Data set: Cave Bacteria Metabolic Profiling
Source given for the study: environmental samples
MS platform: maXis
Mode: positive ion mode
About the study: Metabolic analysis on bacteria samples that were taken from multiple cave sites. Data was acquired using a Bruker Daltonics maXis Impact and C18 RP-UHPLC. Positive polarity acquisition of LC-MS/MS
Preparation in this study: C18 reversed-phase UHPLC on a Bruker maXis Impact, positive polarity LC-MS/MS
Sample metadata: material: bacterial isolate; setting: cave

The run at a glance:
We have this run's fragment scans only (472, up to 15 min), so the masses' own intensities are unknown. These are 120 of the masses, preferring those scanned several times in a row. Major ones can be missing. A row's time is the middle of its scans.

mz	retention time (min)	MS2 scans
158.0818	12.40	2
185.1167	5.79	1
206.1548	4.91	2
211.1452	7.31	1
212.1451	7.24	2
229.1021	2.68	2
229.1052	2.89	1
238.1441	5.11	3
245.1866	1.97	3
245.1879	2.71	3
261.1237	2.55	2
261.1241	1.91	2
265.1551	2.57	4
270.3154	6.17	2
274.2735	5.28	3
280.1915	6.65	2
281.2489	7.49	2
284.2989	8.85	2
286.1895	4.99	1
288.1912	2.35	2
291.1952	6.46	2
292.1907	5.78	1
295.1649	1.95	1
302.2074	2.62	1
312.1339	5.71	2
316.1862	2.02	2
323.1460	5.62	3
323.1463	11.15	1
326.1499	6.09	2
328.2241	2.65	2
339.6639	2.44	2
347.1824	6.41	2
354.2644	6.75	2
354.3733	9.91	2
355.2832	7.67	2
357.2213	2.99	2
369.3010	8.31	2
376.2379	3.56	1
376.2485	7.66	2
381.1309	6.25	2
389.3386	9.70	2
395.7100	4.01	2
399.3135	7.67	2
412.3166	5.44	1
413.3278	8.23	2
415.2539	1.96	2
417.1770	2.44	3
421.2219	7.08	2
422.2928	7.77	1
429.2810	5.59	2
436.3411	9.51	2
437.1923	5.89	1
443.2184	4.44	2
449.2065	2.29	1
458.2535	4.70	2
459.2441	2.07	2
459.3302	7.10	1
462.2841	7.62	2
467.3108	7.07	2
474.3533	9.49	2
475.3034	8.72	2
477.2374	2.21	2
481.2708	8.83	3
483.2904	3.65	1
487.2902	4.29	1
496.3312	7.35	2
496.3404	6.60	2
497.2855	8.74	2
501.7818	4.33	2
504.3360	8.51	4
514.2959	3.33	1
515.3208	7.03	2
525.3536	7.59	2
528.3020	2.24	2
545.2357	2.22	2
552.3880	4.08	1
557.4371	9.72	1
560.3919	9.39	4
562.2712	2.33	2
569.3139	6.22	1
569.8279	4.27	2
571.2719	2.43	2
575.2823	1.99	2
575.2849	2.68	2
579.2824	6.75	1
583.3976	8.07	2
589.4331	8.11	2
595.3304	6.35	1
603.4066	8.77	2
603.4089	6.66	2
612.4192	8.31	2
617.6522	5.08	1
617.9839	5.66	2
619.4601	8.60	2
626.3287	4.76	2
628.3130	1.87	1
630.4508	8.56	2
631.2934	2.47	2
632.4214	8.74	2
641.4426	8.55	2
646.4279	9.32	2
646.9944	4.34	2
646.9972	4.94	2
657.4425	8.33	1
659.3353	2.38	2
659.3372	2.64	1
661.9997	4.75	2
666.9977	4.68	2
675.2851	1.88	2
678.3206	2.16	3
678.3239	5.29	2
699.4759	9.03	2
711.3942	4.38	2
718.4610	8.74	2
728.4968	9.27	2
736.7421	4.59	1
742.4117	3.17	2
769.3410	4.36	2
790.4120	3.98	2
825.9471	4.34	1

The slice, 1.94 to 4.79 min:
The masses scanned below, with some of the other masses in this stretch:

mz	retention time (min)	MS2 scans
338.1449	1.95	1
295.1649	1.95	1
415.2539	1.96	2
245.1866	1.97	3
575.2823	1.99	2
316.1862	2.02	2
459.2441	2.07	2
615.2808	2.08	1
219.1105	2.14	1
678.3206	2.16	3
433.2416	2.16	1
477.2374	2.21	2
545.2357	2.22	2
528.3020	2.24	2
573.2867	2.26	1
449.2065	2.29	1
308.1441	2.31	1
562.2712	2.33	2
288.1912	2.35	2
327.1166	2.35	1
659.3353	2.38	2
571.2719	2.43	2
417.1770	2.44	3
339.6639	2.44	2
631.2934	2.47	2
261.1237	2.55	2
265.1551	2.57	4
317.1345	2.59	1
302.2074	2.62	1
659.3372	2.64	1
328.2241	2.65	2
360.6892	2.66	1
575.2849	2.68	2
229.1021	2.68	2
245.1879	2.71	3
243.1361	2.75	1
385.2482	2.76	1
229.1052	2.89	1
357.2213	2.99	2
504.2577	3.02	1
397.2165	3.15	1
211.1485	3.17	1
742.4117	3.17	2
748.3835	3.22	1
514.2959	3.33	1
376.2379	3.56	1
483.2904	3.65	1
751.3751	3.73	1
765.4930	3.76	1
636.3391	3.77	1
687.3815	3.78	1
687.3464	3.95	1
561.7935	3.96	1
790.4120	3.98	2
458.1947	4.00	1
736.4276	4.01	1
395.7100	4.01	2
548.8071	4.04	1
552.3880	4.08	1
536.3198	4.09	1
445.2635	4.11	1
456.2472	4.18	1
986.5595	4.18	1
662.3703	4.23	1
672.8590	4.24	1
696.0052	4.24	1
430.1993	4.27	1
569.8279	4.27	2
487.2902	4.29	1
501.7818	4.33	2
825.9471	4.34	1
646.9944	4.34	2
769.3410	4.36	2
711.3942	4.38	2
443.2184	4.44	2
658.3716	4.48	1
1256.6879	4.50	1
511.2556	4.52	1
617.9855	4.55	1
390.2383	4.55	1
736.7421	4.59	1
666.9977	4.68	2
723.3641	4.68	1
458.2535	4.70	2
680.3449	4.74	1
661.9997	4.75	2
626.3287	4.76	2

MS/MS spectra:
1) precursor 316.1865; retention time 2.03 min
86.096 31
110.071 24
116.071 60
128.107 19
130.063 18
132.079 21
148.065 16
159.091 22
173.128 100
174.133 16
Tentative composition C14H26N3O5+. (p = 0.60).
Peak formulas, by exact mass:
m/z 86.096 C5H12N+
m/z 110.071 C5H8N3+
m/z 116.071 C5H10NO2+
m/z 128.107 C7H14NO+
m/z 159.091 C10H11N2+
m/z 173.128 C8H17N2O2+
Possible structures for C14H25N3O5 [M+H]+ (probability):
Thr-Val-Pro, CC(C)C(NC(=O)C(N)C(C)O)C(=O)N1CCCC1C(=O)O 0.18
Ser-Ile-Pro, CCC(C)C(NC(=O)C(N)CO)C(=O)N1CCCC1C(=O)O 0.12
Leu-Ser-Pro, CC(C)CC(N)C(=O)NC(CO)C(=O)N1CCCC1C(=O)O 0.09
Ser-Leu-Pro, CC(C)CC(NC(=O)C(N)CO)C(=O)N1CCCC1C(=O)O 0.08
something else 0.53

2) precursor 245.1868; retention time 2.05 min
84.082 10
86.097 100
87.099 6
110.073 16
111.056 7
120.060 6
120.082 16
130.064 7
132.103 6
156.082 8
Tentative composition C12H25N2O3+. (p = 0.60).
Peak formulas, by exact mass:
m/z 84.082 C5H10N+
m/z 86.097 C5H12N+
m/z 111.056 C5H7N2O+
m/z 120.082 C8H10N+
m/z 130.064 C9H8N+
m/z 132.103 C6H14NO2+

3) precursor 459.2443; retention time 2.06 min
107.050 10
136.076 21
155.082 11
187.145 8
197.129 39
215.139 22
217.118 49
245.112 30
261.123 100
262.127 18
Ion C20H35N4O8+, likely [M+H]+ of C20H34N4O8; structure open. This scan alone may not settle the call. (p = 0.91).
Peak formulas, by exact mass:
m/z 107.050 C7H7O+
m/z 136.076 C8H10NO+
m/z 155.082 C7H11N2O2+
m/z 187.145 C9H19N2O2+
m/z 197.129 C10H17N2O2+
m/z 215.139 C10H19N2O3+
m/z 217.118 C9H17N2O4+
m/z 245.112 C10H17N2O5+
Possible structures for C20H34N4O8 [M+H]+ (probability):
CCC(C)C(NC(=O)C(N)CCC(=O)O)C(=O)N1CCCC1C(=O)NC(C(=O)O)C(C)O (in silico) 0.08
CC(C)CC(NC(=O)C(N)CCC(=O)O)C(=O)N1CCCC1C(=O)NC(C(=O)O)C(C)O (in silico) 0.05
something else 0.87

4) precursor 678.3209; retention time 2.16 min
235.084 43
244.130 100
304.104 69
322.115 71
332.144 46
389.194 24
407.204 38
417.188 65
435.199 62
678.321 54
Tentative composition C29H44N9O10+. (p = 0.61)

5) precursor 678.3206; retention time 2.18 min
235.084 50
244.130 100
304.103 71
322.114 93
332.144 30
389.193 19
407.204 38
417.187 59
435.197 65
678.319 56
Tentative composition C29H44N9O10+. (p = 0.61)

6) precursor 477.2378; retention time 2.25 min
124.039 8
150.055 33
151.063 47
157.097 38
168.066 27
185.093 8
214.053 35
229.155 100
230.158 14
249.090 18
Ion C20H37N4O7S+, likely [M+H]+ of C20H36N4O7S; structure open. (p = 0.90).
Peak formulas, by exact mass:
m/z 124.039 C6H6NO2+
m/z 150.055 C8H8NO2+
m/z 157.097 C7H13N2O2+
m/z 168.066 C8H10NO3+
m/z 185.093 C8H13N2O3+
m/z 214.053 C9H12NO3S+
m/z 229.155 C11H21N2O3+
Possible structures for C20H36N4O7S [M+H]+ (probability):
CCC(C)C(NC(=O)C1CCCN1C(=O)C(CCS(C)=O)NC(=O)C(N)C(C)O)C(=O)O (in silico) 0.08
CC(C)CC(NC(=O)C1CCCN1C(=O)C(CCS(C)=O)NC(=O)C(N)C(C)O)C(=O)O (in silico) 0.03
something else 0.89

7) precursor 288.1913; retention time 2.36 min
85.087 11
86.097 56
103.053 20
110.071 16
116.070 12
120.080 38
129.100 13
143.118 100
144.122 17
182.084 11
Tentative composition C13H26N3O4+. (p = 0.58).
Peak formulas, by exact mass:
m/z 86.097 C5H12N+
m/z 103.053 C8H7+
m/z 110.071 C5H8N3+
m/z 116.070 C5H10NO2+
m/z 120.080 C8H10N+
m/z 143.118 C7H15N2O+
Possible structures for C13H25N3O4 [M+H]+ (probability):
Gly-Ile-Val, CCC(C)C(NC(=O)CN)C(=O)NC(C(=O)O)C(C)C 0.19
Gly-Leu-Val, CC(C)CC(NC(=O)CN)C(=O)NC(C(=O)O)C(C)C 0.09
something else 0.72

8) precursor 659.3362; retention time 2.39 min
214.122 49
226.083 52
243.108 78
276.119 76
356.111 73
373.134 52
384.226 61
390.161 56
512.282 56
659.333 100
Ion C27H47N8O11+, likely [M+H]+ of C27H46N8O11; structure open. (p = 0.86).
Peak formulas, by exact mass:
m/z 214.122 C14H16NO+
m/z 659.333 C27H47N8O11+ (precursor)
Possible structures for C27H46N8O11 [M+H]+ (probability):
CCC(C)C(N)C(=O)NCC(=O)NC(C(=O)NC(CC(N)=O)C(=O)NC(CCC(N)=O)C(=O)NC(CCC(=O)O)C(=O)O)C(C)C (in silico) 0.16
something else 0.84

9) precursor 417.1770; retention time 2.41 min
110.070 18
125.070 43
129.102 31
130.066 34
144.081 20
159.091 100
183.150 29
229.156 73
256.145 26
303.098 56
Unassigned.

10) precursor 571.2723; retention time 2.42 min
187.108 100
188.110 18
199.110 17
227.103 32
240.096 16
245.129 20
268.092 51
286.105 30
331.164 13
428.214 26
Ion C24H39N6O10+, likely [M+H]+ of C24H38N6O10; structure open. This scan alone may not settle the call. (p = 0.77).
Peak formulas, by exact mass:
m/z 187.108 C8H15N2O3+
m/z 245.129 C14H17N2O2+
m/z 268.092 C11H14N3O5+

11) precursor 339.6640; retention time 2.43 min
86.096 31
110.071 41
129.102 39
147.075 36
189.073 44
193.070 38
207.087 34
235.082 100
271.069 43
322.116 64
Low-mass fragments fit 86.096 C5H12N+. Often a marker: 86.096 (leucine or isoleucine immonium); isomers are possible.

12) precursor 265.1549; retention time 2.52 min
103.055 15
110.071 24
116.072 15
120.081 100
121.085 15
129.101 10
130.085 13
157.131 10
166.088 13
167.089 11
Ion C14H21N2O3+, likely [M+H]+ of C14H20N2O3; structure open. (p = 0.90).
Peak formulas, by exact mass:
m/z 103.055 C8H7+
m/z 116.072 C5H10NO2+
m/z 120.081 C8H10N+
m/z 129.101 C6H13N2O+
m/z 130.085 C6H12NO2+
m/z 166.088 C9H12NO2+ (C5H9NO lost)

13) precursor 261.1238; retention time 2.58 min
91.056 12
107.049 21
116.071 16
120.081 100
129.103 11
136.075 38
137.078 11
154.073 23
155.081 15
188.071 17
[M+H]+ of C14H16N2O3; probably cyclo(tyrosyl-prolyl), O=C1NC(Cc2ccc(O)cc2)C(=O)N2CCCC12 or a near isomer. (p = 0.81).
Peak formulas, by exact mass:
m/z 91.056 C7H7+
m/z 107.049 C7H7O+
m/z 116.071 C5H10NO2+
m/z 120.081 C8H10N+
m/z 129.103 C6H13N2O+
m/z 136.075 C8H10NO+
m/z 155.081 C7H11N2O2+
m/z 188.071 C11H10NO2+ (C3H7NO lost)

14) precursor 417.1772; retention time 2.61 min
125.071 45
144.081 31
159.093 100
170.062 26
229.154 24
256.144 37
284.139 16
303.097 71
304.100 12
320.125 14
[M+H]+ of C20H24N4O6; probably O=C(O)CC(NC(=O)C(Cc1c[nH]c2ccccc12)NC(=O)C1CCCN1)C(=O)O or a near isomer. (p = 0.74).
Peak formulas, by exact mass:
m/z 125.071 C6H9N2O+
m/z 144.081 C10H10N+
m/z 159.093 C10H11N2+
m/z 170.062 C11H8NO+
m/z 256.144 C15H18N3O+
m/z 284.139 C16H18N3O2+
m/z 303.097 C15H15N2O5+
m/z 320.125 C15H18N3O5+ (C5H7NO lost)

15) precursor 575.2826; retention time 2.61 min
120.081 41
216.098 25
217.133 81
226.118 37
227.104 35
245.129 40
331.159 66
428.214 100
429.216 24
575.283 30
[M+H]+ of C27H38N6O8; probably NC(=O)CCC(NC(=O)C1CCCN1C(=O)C1CCCN1C(=O)C(N)Cc1ccccc1)C(=O)NC(CO)C(=O)O or a near isomer. (p = 0.73).
Peak formulas, by exact mass:
m/z 120.081 C8H10N+
m/z 216.098 C8H14N3O4+
m/z 217.133 C13H17N2O+
m/z 226.118 C10H16N3O3+
m/z 245.129 C14H17N2O2+

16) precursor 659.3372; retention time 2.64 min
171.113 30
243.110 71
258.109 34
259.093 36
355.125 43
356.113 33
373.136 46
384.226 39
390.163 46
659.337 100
Ion C27H47N8O11+, likely [M+H]+ of C27H46N8O11; structure open. (p = 0.88).
Peak formulas, by exact mass:
m/z 171.113 C8H15N2O2+
m/z 659.337 C27H47N8O11+ (precursor)
Possible structures for C27H46N8O11 [M+H]+ (probability):
CCC(C)C(N)C(=O)NCC(=O)NC(C(=O)NC(CC(N)=O)C(=O)NC(CCC(N)=O)C(=O)NC(CCC(=O)O)C(=O)O)C(C)C (in silico) 0.16
something else 0.84

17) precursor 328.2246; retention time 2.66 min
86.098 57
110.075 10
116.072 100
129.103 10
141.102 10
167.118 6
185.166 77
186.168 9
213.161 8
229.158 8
Ion C16H30N3O4+, likely [M+H]+ of C16H29N3O4; structure open. (p = 0.96).
Peak formulas, by exact mass:
m/z 86.098 C5H12N+
m/z 116.072 C5H10NO2+
m/z 129.103 C6H13N2O+
m/z 141.102 C7H13N2O+
m/z 167.118 C9H15N2O+
m/z 185.166 C10H21N2O+
m/z 213.161 C11H21N2O2+
Possible structures for C16H29N3O4 [M+H]+ (probability):
Val-Leu-Pro, CC(C)CC(NC(=O)C(N)C(C)C)C(=O)N1CCCC1C(=O)O 0.25
Val-Ile-Pro, CCC(C)C(NC(=O)C(N)C(C)C)C(=O)N1CCCC1C(=O)O 0.10
something else 0.65

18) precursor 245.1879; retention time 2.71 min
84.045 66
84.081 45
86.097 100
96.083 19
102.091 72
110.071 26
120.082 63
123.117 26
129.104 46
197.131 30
Ion C12H25N2O3+, likely [M+H]+ of C12H24N2O3; structure open. This scan alone may not settle the call. (p = 0.74).
Peak formulas, by exact mass:
m/z 84.045 C4H6NO+
m/z 84.081 C5H10N+
m/z 86.097 C5H12N+
m/z 102.091 C5H12NO+
m/z 120.082 C8H10N+
m/z 123.117 C9H15+
m/z 129.104 C6H13N2O+
m/z 197.131 C10H17N2O2+
Possible structures for C12H24N2O3 [M+H]+ (probability):
Leucylleucine, CC(C)CC(N)C(=O)NC(CC(C)C)C(=O)O 0.15
H-Leu-Ile-OH, CCC(C)C(NC(=O)C(N)CC(C)C)C(=O)O 0.03
something else 0.82

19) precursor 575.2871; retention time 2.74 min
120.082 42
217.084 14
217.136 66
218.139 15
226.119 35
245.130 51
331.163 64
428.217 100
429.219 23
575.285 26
[M+H]+ of C27H38N6O8; probably NC(=O)CCC(NC(=O)C1CCCN1C(=O)C1CCCN1C(=O)C(N)Cc1ccccc1)C(=O)NC(CO)C(=O)O or a near isomer. (p = 0.76).
Peak formulas, by exact mass:
m/z 120.082 C8H10N+
m/z 217.136 C13H17N2O+
m/z 226.119 C10H16N3O3+
m/z 575.285 C27H39N6O8+ (precursor)

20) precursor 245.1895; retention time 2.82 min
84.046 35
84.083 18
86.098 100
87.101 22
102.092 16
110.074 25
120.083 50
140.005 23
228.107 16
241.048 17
Low-mass fragments fit 86.098 C5H12N+, 84.083 C5H10N+, 84.046 C4H6NO+. Often a marker: 86.098 (leucine or isoleucine immonium), 84.083 (lysine or pipecolate immonium), 84.046 (glutamate or glutamine fragment); isomers are possible.

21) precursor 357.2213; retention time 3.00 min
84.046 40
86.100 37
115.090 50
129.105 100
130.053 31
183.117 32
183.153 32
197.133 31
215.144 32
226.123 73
Low-mass fragments fit 84.046 C4H6NO+. Often a marker: 84.046 (glutamate or glutamine fragment); isomers are possible.

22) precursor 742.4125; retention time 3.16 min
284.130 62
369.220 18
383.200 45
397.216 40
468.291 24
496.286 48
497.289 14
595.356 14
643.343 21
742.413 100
Formula candidates: C41H60NO11+ 0.12.

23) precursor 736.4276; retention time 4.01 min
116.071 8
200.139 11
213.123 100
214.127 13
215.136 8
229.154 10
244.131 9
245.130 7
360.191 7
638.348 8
Low-mass fragments fit 116.071 C5H10NO2+.

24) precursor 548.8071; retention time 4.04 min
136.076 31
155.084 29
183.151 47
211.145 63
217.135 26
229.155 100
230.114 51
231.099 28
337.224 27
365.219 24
No annotation.

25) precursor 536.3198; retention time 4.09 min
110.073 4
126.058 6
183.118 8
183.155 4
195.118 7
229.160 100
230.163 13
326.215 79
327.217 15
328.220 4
Tentative composition C25H42N7O6+. This spectrum alone may not be enough to confirm it. (p = 0.54).
Peak formulas, by exact mass:
m/z 183.118 C14H15+
m/z 229.160 C16H21O+

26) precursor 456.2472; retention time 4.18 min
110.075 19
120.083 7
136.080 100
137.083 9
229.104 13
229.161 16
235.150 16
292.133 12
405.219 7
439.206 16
Tentative composition C25H34N3O5+. This ion alone may not settle the call. Some main peaks are unassigned, so the spectrum may be mixed.

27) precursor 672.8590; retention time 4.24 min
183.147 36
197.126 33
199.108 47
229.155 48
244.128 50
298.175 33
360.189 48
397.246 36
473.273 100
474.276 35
Not annotated.

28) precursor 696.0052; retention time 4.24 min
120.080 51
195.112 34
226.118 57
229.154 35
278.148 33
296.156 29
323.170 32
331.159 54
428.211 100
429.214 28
No confident match or formula.

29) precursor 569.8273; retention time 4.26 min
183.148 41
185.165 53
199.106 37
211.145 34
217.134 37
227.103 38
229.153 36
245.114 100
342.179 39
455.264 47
No confident match or formula.

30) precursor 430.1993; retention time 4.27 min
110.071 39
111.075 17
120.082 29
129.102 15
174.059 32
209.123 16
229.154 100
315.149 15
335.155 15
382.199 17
Tentative composition C19H32N3O6S+. (p = 0.71). Class: Carboxylic acids and derivatives. This scan alone may not settle the call.
Peak formulas, by exact mass:
m/z 110.071 C5H8N3+
m/z 120.082 C8H10N+
m/z 129.102 C6H13N2O+
m/z 174.059 C7H12NO2S+
m/z 229.154 C11H21N2O3+
m/z 335.155 C15H27O6S+ (C4H5N3 lost)
m/z 382.199 C18H28N3O6+ (CH4S lost)

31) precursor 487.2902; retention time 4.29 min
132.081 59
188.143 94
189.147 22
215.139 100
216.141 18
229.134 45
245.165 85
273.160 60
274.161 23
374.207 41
Ion C26H39N4O5+, likely [M+H]+ of C26H38N4O5; structure open. (p = 0.75).
Peak formulas, by exact mass:
m/z 132.081 C9H10N+
m/z 188.143 C13H18N+
m/z 215.139 C10H19N2O3+
m/z 229.134 C14H17N2O+
m/z 245.165 C15H21N2O+
m/z 273.160 C16H21N2O2+
m/z 374.207 C20H28N3O4+

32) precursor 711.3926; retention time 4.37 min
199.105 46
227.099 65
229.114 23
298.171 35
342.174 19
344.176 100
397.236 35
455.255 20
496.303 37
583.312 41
Unknown.

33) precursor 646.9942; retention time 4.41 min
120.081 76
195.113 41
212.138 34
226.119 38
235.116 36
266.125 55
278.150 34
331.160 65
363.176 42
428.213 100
Not annotated.

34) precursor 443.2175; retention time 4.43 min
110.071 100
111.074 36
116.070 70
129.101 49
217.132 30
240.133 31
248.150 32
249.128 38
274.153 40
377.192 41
Low-mass fragments fit 116.070 C5H10NO2+. Formula candidates: C24H31N2O6+ 0.15.

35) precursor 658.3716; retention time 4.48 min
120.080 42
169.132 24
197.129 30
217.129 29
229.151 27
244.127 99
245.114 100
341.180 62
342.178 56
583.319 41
Unassigned.

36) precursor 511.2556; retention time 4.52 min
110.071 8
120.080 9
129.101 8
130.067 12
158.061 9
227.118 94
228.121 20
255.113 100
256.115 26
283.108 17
Ion C27H35N4O6+, likely [M+H]+ of C27H34N4O6; structure open. This scan alone may not settle the call. (p = 0.85).
Peak formulas, by exact mass:
m/z 110.071 C5H8N3+
m/z 120.080 C8H10N+
m/z 129.101 C6H13N2O+
m/z 130.067 C9H8N+
m/z 158.061 C10H8NO+
m/z 227.118 C14H15N2O+
m/z 255.113 C15H15N2O2+
m/z 283.108 C16H15N2O3+

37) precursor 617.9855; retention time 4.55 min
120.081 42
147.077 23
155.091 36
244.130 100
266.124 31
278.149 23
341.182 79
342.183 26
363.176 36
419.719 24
Not annotated.

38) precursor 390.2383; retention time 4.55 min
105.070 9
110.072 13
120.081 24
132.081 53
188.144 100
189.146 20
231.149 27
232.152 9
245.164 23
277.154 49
Tentative composition C21H32N3O4+. (p = 0.78).
Peak formulas, by exact mass:
m/z 105.070 C8H9+
m/z 110.072 C5H8N3+
m/z 120.081 C8H10N+
m/z 132.081 C9H10N+
m/z 188.144 C13H18N+
m/z 231.149 C14H19N2O+
m/z 245.164 C15H21N2O+
m/z 277.154 C15H21N2O3+

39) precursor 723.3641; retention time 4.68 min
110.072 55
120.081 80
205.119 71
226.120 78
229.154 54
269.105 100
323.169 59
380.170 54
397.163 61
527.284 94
No annotation.

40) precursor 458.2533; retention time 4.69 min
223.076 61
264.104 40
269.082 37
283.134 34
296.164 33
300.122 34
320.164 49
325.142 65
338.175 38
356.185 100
Ion C26H36NO6+, likely [M+H]+ of C26H35NO6; structure open. (p = 0.89).
Peak formulas, by exact mass:
m/z 223.076 C15H11O2+
m/z 269.082 C16H13O4+
m/z 283.134 C18H19O3+
m/z 296.164 C19H22NO2+
m/z 300.122 C17H18NO4+
m/z 325.142 C20H21O4+
m/z 338.175 C21H24NO3+
m/z 356.185 C21H26NO4+

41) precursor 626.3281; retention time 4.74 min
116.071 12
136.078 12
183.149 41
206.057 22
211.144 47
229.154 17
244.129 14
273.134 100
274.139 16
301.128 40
Ion C31H44N7O7+, likely [M+H]+ of C31H43N7O7; structure open. (p = 0.81).
Peak formulas, by exact mass:
m/z 116.071 C5H10NO2+
m/z 136.078 C8H10NO+
m/z 183.149 C10H19N2O+
m/z 206.057 C9H8N3O3+
m/z 211.144 C11H19N2O2+
m/z 229.154 C11H21N2O3+

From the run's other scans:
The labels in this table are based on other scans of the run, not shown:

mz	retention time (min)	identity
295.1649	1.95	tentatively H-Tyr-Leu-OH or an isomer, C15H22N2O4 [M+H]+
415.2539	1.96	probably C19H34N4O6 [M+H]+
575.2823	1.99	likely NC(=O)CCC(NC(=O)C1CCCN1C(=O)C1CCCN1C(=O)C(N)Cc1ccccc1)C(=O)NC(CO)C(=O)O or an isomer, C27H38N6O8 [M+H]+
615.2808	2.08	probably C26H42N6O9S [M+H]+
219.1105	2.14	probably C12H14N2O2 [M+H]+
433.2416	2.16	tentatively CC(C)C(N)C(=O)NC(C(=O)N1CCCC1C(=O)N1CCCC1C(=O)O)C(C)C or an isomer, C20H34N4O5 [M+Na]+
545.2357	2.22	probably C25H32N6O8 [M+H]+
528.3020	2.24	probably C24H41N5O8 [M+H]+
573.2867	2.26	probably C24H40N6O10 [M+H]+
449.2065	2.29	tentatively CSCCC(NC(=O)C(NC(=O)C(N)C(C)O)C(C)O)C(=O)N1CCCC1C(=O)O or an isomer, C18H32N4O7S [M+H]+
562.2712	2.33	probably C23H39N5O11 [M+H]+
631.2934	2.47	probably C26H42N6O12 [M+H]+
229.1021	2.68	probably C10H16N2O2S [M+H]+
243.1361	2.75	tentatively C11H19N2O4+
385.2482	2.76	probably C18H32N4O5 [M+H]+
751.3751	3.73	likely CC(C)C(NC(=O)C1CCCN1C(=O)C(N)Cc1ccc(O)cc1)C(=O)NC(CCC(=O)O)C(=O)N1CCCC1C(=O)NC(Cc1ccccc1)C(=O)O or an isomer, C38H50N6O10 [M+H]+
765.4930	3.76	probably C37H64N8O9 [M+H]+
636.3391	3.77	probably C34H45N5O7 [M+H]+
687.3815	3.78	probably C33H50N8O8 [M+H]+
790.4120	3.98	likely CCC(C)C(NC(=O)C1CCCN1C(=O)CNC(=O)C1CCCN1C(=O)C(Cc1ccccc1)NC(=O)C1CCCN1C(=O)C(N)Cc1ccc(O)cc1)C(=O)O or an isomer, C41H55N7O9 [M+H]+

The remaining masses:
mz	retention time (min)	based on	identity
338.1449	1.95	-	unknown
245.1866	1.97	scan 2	tentatively C12H25N2O3+
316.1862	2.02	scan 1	tentatively C14H26N3O5+
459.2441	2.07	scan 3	probably C20H34N4O8 [M+H]+
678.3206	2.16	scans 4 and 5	tentatively C29H44N9O10+
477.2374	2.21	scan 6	probably C20H36N4O7S [M+H]+
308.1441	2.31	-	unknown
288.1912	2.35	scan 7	tentatively C13H26N3O4+
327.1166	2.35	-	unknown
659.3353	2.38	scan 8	probably C27H46N8O11 [M+H]+
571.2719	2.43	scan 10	probably C24H38N6O10 [M+H]+
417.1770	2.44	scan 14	likely O=C(O)CC(NC(=O)C(Cc1c[nH]c2ccccc12)NC(=O)C1CCCN1)C(=O)O or an isomer, C20H24N4O6 [M+H]+
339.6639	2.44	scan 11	unknown
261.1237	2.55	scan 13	likely cyclo(tyrosyl-prolyl) or an isomer, C14H16N2O3 [M+H]+
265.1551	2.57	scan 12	probably C14H20N2O3 [M+H]+
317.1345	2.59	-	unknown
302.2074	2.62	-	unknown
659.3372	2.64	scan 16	probably C27H46N8O11 [M+H]+
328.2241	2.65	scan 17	probably C16H29N3O4 [M+H]+
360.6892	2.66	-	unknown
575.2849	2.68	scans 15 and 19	likely NC(=O)CCC(NC(=O)C1CCCN1C(=O)C1CCCN1C(=O)C(N)Cc1ccccc1)C(=O)NC(CO)C(=O)O or an isomer, C27H38N6O8 [M+H]+
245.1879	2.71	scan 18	probably C12H24N2O3 [M+H]+
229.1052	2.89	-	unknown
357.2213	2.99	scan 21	unknown
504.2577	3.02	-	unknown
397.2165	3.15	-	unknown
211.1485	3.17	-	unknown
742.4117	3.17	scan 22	unknown
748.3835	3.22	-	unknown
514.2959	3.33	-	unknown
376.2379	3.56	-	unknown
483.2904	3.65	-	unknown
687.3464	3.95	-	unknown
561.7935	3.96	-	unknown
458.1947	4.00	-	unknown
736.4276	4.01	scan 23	unknown
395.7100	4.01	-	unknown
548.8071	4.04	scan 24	unknown
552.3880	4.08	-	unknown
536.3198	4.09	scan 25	tentatively C25H42N7O6+
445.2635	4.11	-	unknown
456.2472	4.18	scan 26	tentatively C25H34N3O5+ (the spectrum may be mixed)
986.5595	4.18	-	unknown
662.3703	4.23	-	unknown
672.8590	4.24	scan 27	unknown
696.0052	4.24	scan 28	unknown
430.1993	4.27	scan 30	tentatively C19H32N3O6S+
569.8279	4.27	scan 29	unknown
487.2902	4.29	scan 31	probably C26H38N4O5 [M+H]+
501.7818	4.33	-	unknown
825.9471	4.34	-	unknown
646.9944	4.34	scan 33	unknown
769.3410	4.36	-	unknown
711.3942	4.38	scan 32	unknown
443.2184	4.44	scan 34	unknown
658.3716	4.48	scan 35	unknown
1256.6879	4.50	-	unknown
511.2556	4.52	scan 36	probably C27H34N4O6 [M+H]+
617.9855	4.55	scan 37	unknown
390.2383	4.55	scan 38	tentatively C21H32N3O4+
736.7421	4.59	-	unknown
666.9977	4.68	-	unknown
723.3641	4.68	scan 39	unknown
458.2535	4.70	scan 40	probably C26H35NO6 [M+H]+
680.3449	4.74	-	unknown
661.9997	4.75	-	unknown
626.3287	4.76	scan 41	probably C31H43N7O7 [M+H]+